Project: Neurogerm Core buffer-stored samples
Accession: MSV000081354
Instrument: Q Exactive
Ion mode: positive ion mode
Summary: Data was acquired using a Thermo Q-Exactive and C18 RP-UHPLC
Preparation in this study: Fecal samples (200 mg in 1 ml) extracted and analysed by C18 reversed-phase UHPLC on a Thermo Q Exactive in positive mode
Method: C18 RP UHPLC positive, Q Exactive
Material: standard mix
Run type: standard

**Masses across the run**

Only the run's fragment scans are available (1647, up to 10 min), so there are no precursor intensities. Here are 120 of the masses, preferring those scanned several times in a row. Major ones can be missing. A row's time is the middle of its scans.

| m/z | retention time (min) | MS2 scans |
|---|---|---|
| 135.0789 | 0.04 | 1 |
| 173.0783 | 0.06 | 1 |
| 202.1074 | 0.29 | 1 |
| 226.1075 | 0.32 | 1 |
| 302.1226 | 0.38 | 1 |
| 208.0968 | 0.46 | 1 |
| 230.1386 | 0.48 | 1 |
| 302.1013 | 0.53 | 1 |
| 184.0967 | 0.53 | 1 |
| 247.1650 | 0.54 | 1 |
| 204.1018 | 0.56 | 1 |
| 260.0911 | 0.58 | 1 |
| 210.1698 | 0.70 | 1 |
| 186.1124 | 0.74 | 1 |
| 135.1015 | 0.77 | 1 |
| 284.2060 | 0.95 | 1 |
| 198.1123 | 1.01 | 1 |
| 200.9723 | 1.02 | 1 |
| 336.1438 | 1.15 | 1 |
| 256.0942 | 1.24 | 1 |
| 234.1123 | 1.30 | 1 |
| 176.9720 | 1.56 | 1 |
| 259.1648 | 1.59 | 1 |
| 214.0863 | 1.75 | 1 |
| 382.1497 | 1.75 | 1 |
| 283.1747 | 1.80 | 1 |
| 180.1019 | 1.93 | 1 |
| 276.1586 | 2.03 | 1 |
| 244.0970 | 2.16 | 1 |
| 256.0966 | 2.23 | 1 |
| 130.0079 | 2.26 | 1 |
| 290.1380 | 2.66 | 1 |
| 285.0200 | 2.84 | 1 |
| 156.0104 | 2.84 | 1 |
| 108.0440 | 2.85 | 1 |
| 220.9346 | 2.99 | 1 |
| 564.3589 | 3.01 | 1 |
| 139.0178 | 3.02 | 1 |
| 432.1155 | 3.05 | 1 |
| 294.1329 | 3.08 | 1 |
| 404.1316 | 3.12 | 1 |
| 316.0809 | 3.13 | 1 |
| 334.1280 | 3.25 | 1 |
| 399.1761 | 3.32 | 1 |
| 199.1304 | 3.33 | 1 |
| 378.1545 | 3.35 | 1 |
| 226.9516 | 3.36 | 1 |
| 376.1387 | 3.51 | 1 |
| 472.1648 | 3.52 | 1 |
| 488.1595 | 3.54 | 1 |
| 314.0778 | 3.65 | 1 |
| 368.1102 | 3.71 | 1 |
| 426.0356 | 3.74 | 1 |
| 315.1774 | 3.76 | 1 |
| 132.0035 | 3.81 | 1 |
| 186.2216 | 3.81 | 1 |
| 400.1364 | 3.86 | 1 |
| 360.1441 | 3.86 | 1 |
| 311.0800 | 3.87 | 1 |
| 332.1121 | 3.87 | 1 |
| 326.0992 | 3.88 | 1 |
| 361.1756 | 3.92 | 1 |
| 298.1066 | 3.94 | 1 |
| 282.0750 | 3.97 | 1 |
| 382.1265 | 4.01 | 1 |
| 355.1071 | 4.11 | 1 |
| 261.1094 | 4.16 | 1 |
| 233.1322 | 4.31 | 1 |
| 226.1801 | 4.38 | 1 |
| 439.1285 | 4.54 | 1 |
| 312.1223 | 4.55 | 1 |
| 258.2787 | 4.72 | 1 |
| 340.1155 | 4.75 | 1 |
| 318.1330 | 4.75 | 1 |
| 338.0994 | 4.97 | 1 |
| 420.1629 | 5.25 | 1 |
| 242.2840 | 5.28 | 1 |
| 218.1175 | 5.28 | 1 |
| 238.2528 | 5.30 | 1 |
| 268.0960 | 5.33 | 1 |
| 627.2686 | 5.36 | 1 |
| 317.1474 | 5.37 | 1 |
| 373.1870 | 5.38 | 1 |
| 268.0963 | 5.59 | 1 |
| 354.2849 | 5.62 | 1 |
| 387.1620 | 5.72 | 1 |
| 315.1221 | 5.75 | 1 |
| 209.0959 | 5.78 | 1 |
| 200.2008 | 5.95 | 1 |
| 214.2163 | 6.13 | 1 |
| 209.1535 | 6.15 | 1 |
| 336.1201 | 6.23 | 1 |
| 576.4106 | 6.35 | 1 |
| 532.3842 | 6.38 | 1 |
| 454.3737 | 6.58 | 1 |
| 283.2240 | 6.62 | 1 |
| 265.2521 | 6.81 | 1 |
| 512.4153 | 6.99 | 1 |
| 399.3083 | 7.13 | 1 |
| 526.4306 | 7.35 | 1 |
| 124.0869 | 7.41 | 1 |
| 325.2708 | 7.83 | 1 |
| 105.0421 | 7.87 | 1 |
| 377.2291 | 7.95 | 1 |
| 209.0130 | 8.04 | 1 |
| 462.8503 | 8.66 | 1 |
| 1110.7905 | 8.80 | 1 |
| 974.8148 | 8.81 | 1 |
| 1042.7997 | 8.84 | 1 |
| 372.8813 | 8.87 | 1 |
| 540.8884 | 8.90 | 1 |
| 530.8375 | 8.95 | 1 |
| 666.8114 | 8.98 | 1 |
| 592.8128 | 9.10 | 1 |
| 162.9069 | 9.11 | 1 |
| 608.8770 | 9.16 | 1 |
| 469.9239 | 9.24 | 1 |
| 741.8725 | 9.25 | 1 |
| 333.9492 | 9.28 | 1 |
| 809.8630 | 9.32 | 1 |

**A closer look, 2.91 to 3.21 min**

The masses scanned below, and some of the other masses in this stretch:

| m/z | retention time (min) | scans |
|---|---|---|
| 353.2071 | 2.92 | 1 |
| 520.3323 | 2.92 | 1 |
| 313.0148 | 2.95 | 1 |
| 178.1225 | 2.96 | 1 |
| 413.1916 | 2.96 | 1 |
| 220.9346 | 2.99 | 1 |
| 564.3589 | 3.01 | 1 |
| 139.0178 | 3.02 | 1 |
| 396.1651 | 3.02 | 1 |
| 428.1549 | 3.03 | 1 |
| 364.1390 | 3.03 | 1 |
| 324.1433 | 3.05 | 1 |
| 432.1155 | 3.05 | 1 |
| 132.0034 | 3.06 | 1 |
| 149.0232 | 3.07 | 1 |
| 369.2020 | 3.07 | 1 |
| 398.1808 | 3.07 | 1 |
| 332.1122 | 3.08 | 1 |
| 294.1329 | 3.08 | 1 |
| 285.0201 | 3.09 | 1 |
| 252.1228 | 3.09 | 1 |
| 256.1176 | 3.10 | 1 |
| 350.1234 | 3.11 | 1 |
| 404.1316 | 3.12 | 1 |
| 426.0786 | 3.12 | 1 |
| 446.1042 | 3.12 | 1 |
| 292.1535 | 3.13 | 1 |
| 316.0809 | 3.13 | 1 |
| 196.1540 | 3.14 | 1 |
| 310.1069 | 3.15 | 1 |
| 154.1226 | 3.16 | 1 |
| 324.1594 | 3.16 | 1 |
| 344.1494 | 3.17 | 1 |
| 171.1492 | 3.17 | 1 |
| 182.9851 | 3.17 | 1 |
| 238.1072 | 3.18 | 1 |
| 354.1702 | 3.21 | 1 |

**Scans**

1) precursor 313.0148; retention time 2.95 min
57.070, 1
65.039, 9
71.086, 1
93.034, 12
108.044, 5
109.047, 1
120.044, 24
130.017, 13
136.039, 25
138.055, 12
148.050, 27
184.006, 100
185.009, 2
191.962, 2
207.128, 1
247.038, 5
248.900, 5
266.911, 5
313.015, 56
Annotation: Likely formula C11H9ClN4O3S ([M+H]+, ion C11H10ClN4O3S+). Confidence 1.00.
Peak assignments: m/z 65.039 C5H5+; m/z 93.034 C6H5O+; m/z 108.044 C6H6NO+; m/z 120.044 C7H6NO+; m/z 130.017 C4H5ClN3+; m/z 136.039 C7H6NO2+; m/z 138.055 C7H8NO2+; m/z 148.050 C7H6N3O+; m/z 184.006 C7H6NO3S+; m/z 247.038 C11H8ClN4O+; m/z 313.015 C11H10ClN4O3S+ (precursor)
Chance of each structure for C11H9ClN4O3S [M+H]+: 23% N-[4-[(6-chloropyridazin-3-yl)sulfamoyl]phenyl]formamide, O=CNc1ccc(S(=O)(=O)Nc2ccc(Cl)nn2)cc1 (in silico); 77% something else

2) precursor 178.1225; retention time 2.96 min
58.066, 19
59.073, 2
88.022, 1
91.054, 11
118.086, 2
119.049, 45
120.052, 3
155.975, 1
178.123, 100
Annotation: Composition C11H16NO+; not identified further. Confidence 1.00. Class: Benzene and substituted derivatives.
Peak assignments: m/z 58.066 C3H8N+; m/z 91.054 C7H7+; m/z 119.049 C8H7O+; m/z 178.123 C11H16NO+ (precursor)
Chance of each structure for C11H16NO [M]+: 34% (3-formylphenyl)methyl-trimethylazanium, C[N+](C)(C)Cc1cccc(C=O)c1; 27% (2-formylphenyl)methyl-trimethylazanium, C[N+](C)(C)Cc1ccccc1C=O; 16% trimethyl(phenacyl)azanium, C[N+](C)(C)CC(=O)c1ccccc1; 4% (4-formylphenyl)methyl-trimethylazanium, C[N+](C)(C)Cc1ccc(C=O)cc1; 19% something else

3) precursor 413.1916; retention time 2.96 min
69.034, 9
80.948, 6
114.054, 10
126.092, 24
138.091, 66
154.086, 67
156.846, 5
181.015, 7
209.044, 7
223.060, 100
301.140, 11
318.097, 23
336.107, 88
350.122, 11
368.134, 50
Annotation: Best ion formula, uncertain: C19H29N2O8+. Another ion of the same compound would help confirm this. Confidence 0.85.
Peak assignments: m/z 69.034 C4H5O+; m/z 114.054 C5H8NO2+; m/z 126.092 C7H12NO+; m/z 138.091 C8H12NO+; m/z 154.086 C8H12NO2+; m/z 209.044 C10H9O5+; m/z 223.060 C11H11O5+; m/z 301.140 C13H21N2O6+; m/z 318.097 C16H16NO6+; m/z 336.107 C16H18NO7+; m/z 350.122 C17H20NO7+; m/z 368.134 C17H22NO8+

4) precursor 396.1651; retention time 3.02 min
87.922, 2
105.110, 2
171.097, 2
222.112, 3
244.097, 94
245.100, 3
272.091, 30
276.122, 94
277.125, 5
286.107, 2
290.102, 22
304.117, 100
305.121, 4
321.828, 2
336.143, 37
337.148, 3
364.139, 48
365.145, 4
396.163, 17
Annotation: Likely formula C19H25NO8 ([M+H]+, ion C19H26NO8+). Confidence 0.96.
Peak assignments: m/z 244.097 C14H14NO3+; m/z 276.122 C15H18NO4+; m/z 290.102 C15H16NO5+; m/z 304.117 C16H18NO5+; m/z 336.143 C17H22NO6+; m/z 364.139 C18H22NO7+; m/z 396.163 C19H26NO8+ (precursor)

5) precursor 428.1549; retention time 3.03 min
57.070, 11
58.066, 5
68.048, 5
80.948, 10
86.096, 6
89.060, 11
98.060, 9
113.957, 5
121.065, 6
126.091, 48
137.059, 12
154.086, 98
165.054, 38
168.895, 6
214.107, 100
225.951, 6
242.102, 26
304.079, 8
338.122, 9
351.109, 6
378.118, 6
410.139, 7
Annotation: Best ion formula, uncertain: C19H26NO10+. Confidence 0.61.
Peak assignments: m/z 57.070 C4H9+; m/z 58.066 C3H8N+; m/z 86.096 C5H12N+; m/z 89.060 C4H9O2+; m/z 98.060 C5H8NO+; m/z 121.065 C8H9O+; m/z 126.091 C7H12NO+; m/z 137.059 C8H9O2+; m/z 154.086 C8H12NO2+; m/z 165.054 C9H9O3+; m/z 214.107 C10H16NO4+; m/z 242.102 C11H16NO5+; m/z 338.122 C16H20NO7+; m/z 351.109 C17H19O8+; m/z 378.118 C18H20NO8+

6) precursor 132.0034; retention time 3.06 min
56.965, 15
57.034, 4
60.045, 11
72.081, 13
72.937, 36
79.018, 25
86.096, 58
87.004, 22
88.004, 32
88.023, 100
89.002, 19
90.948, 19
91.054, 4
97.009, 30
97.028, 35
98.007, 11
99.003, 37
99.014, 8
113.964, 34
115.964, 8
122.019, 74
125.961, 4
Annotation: Not annotated.

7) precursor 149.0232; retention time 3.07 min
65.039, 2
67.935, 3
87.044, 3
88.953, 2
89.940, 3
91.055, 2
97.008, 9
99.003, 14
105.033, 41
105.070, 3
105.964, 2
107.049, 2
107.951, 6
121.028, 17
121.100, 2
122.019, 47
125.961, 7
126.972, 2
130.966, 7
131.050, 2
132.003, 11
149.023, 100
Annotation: Best ion formula, uncertain: C8H5O3+. Possibly formed in the source.

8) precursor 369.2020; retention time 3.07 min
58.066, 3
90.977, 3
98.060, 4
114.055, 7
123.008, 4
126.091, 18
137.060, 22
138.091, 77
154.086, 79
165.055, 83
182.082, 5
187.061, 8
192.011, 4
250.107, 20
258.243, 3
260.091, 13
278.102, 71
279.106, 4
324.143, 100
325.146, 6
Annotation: Best ion formula, uncertain: C18H29N2O6+. Confidence 0.51.
Peak assignments: m/z 114.055 C5H8NO2+; m/z 126.091 C7H12NO+; m/z 137.060 C8H9O2+; m/z 138.091 C8H12NO+; m/z 154.086 C8H12NO2+; m/z 165.055 C9H9O3+; m/z 182.082 C9H12NO3+; m/z 187.061 C8H11O5+; m/z 250.107 C13H16NO4+; m/z 324.143 C16H22NO6+

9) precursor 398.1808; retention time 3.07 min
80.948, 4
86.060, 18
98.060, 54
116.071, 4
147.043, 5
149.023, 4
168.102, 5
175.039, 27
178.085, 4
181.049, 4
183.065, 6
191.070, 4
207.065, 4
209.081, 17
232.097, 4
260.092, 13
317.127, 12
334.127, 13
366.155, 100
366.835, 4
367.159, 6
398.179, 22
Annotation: Losses from the precursor: CH4O to 366.155. Formula candidates: C19H28NO8+, score 0.68. If C19H28NO8+: fragment formulas: 366.155 C18H24NO7+, 334.127 C17H20NO6+, 209.081 C11H13O4+, 207.065 C11H11O4+, 191.070 C11H11O3+, 183.065 C9H11O4+, 175.039 C10H7O3+, 168.102 C9H14NO2+, 149.023 C8H5O3+.

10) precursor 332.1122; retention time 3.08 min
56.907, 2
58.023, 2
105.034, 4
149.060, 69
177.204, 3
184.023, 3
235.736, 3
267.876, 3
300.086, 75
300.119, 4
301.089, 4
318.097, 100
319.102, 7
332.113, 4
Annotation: Composition C17H18NO6+; not identified further. Confidence 0.98.
Peak assignments: m/z 105.034 C7H5O+; m/z 149.060 C9H9O2+; m/z 300.086 C16H14NO5+; m/z 318.097 C16H16NO6+; m/z 332.113 C17H18NO6+ (precursor)

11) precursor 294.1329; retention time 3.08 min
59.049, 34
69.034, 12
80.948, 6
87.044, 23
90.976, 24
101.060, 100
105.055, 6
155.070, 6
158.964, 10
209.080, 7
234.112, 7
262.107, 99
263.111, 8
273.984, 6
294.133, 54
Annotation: Likely formula C15H19NO5 ([M+H]+, ion C15H20NO5+). Confidence 0.73.
Peak assignments: m/z 59.049 C3H7O+; m/z 69.034 C4H5O+; m/z 87.044 C4H7O2+; m/z 101.060 C5H9O2+; m/z 105.055 C4H9O3+; m/z 155.070 C8H11O3+; m/z 209.080 C11H13O4+; m/z 234.112 C13H16NO3+; m/z 262.107 C14H16NO4+; m/z 294.133 C15H20NO5+ (precursor)

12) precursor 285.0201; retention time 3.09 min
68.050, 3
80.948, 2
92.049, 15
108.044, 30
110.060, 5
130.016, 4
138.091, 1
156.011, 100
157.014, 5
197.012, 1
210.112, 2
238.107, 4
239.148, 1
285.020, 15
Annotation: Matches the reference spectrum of Sulfachloropyridazine. Formula C10H9ClN4O2S, ion [M+H]+, structure Nc1ccc(S(=O)(=O)Nc2ccc(Cl)nn2)cc1. Alternative with the same formula: Sulfaclozine (Nc1ccc(S(=O)(=O)Nc2cncc(Cl)n2)cc1).
Peak assignments: m/z 92.049 C6H6N+; m/z 108.044 C6H6NO+; m/z 110.060 C6H8NO+; m/z 130.016 C4H5ClN3+; m/z 156.011 C6H6NO2S+; m/z 285.020 C10H10ClN4O2S+ (precursor)

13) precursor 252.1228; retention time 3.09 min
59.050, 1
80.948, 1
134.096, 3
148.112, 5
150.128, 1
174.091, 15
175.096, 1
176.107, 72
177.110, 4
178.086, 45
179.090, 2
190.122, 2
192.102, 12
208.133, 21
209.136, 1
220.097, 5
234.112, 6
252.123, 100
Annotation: Likely formula C13H17NO4 ([M+H]+, ion C13H18NO4+). Confidence 0.94.
Peak assignments: m/z 134.096 C9H12N+; m/z 148.112 C10H14N+; m/z 174.091 C11H12NO+; m/z 176.107 C11H14NO+; m/z 178.086 C10H12NO2+; m/z 192.102 C11H14NO2+; m/z 208.133 C12H18NO2+; m/z 220.097 C12H14NO3+; m/z 234.112 C13H16NO3+; m/z 252.123 C13H18NO4+ (precursor)
Chance of each structure for C13H17NO4 [M+H]+: 5% C=CC1=CC(C(C)(C)C(=O)O)C=CN1C(=O)OC; 5% COC(=O)c1c(C=C(C)C(=O)O)c(C)n(C)c1C; 90% something else

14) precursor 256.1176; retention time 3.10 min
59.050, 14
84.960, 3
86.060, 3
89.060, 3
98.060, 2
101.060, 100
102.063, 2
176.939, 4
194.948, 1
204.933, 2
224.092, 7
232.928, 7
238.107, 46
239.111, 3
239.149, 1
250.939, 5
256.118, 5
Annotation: Likely formula C12H17NO5 ([M+H]+, ion C12H18NO5+). Confidence 0.97.
Peak assignments: m/z 59.050 C3H7O+; m/z 101.060 C5H9O2+; m/z 224.092 C11H14NO4+; m/z 238.107 C12H16NO4+; m/z 256.118 C12H18NO5+ (precursor)

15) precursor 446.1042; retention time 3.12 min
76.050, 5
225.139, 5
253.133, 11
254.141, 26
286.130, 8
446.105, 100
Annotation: Formula candidates: C17H24N3O7S2+, score 0.18.

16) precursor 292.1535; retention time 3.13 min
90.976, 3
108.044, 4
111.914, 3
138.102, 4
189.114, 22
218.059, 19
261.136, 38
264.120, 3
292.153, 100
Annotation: Best ion formula, uncertain: C14H23NNaO4+. Another ion of the same compound would help confirm this.

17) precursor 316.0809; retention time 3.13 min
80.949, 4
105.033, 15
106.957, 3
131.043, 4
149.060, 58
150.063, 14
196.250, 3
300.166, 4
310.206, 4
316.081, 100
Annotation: Best ion formula, uncertain: C16H14NO6+. Confidence 0.51.
Peak assignments: m/z 105.033 C7H5O+; m/z 149.060 C9H9O2+; m/z 316.081 C16H14NO6+ (precursor)

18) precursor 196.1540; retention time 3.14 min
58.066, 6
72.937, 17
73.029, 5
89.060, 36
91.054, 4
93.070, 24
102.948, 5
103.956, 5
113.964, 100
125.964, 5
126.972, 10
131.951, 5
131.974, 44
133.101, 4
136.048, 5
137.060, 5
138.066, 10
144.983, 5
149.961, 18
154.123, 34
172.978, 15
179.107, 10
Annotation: Likely formula C8H18O4 ([M+NH4]+, ion C8H22NO4+). Much of the strong signal is not assigned to this ion.

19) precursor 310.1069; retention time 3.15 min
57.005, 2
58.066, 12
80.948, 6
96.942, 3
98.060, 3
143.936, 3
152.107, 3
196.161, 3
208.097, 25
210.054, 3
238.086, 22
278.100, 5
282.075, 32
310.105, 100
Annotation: Best ion formula, uncertain: C18H16NO4+. Confidence 0.69.
Peak assignments: m/z 58.066 C3H8N+; m/z 98.060 C5H8NO+; m/z 210.054 C13H8NO2+; m/z 238.086 C15H12NO2+; m/z 282.075 C16H12NO4+; m/z 310.105 C18H16NO4+ (precursor)

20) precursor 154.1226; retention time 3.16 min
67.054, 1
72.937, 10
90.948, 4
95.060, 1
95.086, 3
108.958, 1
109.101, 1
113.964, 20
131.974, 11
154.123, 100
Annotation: Composition C9H16NO+; not identified further.

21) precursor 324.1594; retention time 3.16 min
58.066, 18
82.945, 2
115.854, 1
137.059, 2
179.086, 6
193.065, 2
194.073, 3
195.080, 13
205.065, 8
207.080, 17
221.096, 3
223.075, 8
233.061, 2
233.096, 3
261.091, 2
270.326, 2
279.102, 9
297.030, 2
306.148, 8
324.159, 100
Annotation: Likely formula C20H21NO3 ([M+H]+, ion C20H22NO3+). Confidence 0.88.
Peak assignments: m/z 58.066 C3H8N+; m/z 137.059 C8H9O2+; m/z 179.086 C14H11+; m/z 193.065 C14H9O+; m/z 194.073 C14H10O+•; m/z 195.080 C14H11O+; m/z 205.065 C15H9O+; m/z 207.080 C15H11O+; m/z 221.096 C16H13O+; m/z 223.075 C15H11O2+; m/z 233.096 C17H13O+; m/z 261.091 C18H13O2+; m/z 279.102 C18H15O3+; m/z 306.148 C20H20NO2+; m/z 324.159 C20H22NO3+ (precursor)

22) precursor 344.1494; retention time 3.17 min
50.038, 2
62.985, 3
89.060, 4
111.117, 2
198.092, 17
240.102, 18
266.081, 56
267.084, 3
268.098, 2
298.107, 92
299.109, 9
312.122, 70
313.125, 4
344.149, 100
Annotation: Likely formula C19H21NO5 ([M+H]+, ion C19H22NO5+). Confidence 0.92.
Peak assignments: m/z 198.092 C13H12NO+; m/z 240.102 C15H14NO2+; m/z 266.081 C16H12NO3+; m/z 298.107 C17H16NO4+; m/z 312.122 C18H18NO4+; m/z 344.149 C19H22NO5+ (precursor)

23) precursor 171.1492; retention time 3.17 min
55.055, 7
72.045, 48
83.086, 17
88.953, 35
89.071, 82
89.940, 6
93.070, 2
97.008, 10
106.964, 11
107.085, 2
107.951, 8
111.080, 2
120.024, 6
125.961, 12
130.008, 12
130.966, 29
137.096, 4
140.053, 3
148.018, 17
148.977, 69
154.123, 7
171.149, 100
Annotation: Composition C9H19N2O+; not identified further.

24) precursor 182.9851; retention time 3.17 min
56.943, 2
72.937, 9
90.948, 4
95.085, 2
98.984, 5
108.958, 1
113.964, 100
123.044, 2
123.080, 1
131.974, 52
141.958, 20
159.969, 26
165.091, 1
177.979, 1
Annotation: Likely inorganic or metal-containing ion. Confidence 0.80.

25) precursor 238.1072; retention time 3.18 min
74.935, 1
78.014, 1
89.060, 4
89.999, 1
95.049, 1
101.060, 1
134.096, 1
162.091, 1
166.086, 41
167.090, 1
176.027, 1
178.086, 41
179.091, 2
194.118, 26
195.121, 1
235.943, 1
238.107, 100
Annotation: Composition C12H16NO4+; not identified further. Confidence 1.00.
Peak assignments: m/z 89.060 C4H9O2+; m/z 166.086 C9H12NO2+; m/z 178.086 C10H12NO2+; m/z 194.118 C11H16NO2+; m/z 238.107 C12H16NO4+ (precursor)

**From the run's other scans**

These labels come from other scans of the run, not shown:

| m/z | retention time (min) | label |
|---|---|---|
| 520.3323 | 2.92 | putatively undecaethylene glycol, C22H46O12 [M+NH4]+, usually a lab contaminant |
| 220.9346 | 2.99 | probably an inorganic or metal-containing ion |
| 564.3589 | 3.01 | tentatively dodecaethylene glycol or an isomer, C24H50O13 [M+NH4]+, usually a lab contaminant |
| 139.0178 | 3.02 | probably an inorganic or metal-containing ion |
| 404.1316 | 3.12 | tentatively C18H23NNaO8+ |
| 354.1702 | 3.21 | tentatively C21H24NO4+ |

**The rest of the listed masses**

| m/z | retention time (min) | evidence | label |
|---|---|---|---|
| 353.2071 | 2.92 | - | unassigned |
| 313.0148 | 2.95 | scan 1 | probably C11H9ClN4O3S [M+H]+ |
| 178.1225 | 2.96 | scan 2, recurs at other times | C11H16NO+ (perhaps background, or a peak's tail) |
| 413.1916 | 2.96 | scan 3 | tentatively C19H29N2O8+ |
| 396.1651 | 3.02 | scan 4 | probably C19H25NO8 [M+H]+ |
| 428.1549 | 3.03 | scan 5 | tentatively C19H26NO10+ |
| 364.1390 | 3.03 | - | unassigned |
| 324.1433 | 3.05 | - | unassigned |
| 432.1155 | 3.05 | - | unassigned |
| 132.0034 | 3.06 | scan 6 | unassigned |
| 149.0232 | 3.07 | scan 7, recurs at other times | tentatively C8H5O3+ (perhaps background, or a peak's tail) |
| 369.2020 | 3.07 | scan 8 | tentatively C18H29N2O6+ |
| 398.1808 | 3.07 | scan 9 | unassigned |
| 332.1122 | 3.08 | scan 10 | C17H18NO6+ |
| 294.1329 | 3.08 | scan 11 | probably C15H19NO5 [M+H]+ |
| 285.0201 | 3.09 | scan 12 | putatively Sulfachloropyridazine or an isomer, C10H9ClN4O2S [M+H]+, often an added standard |
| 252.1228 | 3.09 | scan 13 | probably C13H17NO4 [M+H]+ |
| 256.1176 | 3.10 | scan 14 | probably C12H17NO5 [M+H]+ |
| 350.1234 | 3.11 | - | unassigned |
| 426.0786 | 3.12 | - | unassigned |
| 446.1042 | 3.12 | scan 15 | unassigned |
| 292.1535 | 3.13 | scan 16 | tentatively C14H23NNaO4+ |
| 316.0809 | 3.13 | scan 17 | tentatively C16H14NO6+ |
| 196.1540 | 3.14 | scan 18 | probably C8H18O4 [M+NH4]+ (the spectrum may be mixed) |
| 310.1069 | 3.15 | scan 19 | tentatively C18H16NO4+ |
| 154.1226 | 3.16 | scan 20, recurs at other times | probably C9H16NO+ (perhaps background, or a peak's tail) |
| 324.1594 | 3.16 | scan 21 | probably C20H21NO3 [M+H]+ |
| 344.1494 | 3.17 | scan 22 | probably C19H21NO5 [M+H]+ |
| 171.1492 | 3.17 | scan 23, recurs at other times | probably C9H19N2O+ (perhaps background, or a peak's tail) |
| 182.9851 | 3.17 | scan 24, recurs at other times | probably an inorganic or metal-containing ion (perhaps background, or a peak's tail) |
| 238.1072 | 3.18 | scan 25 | C12H16NO4+ |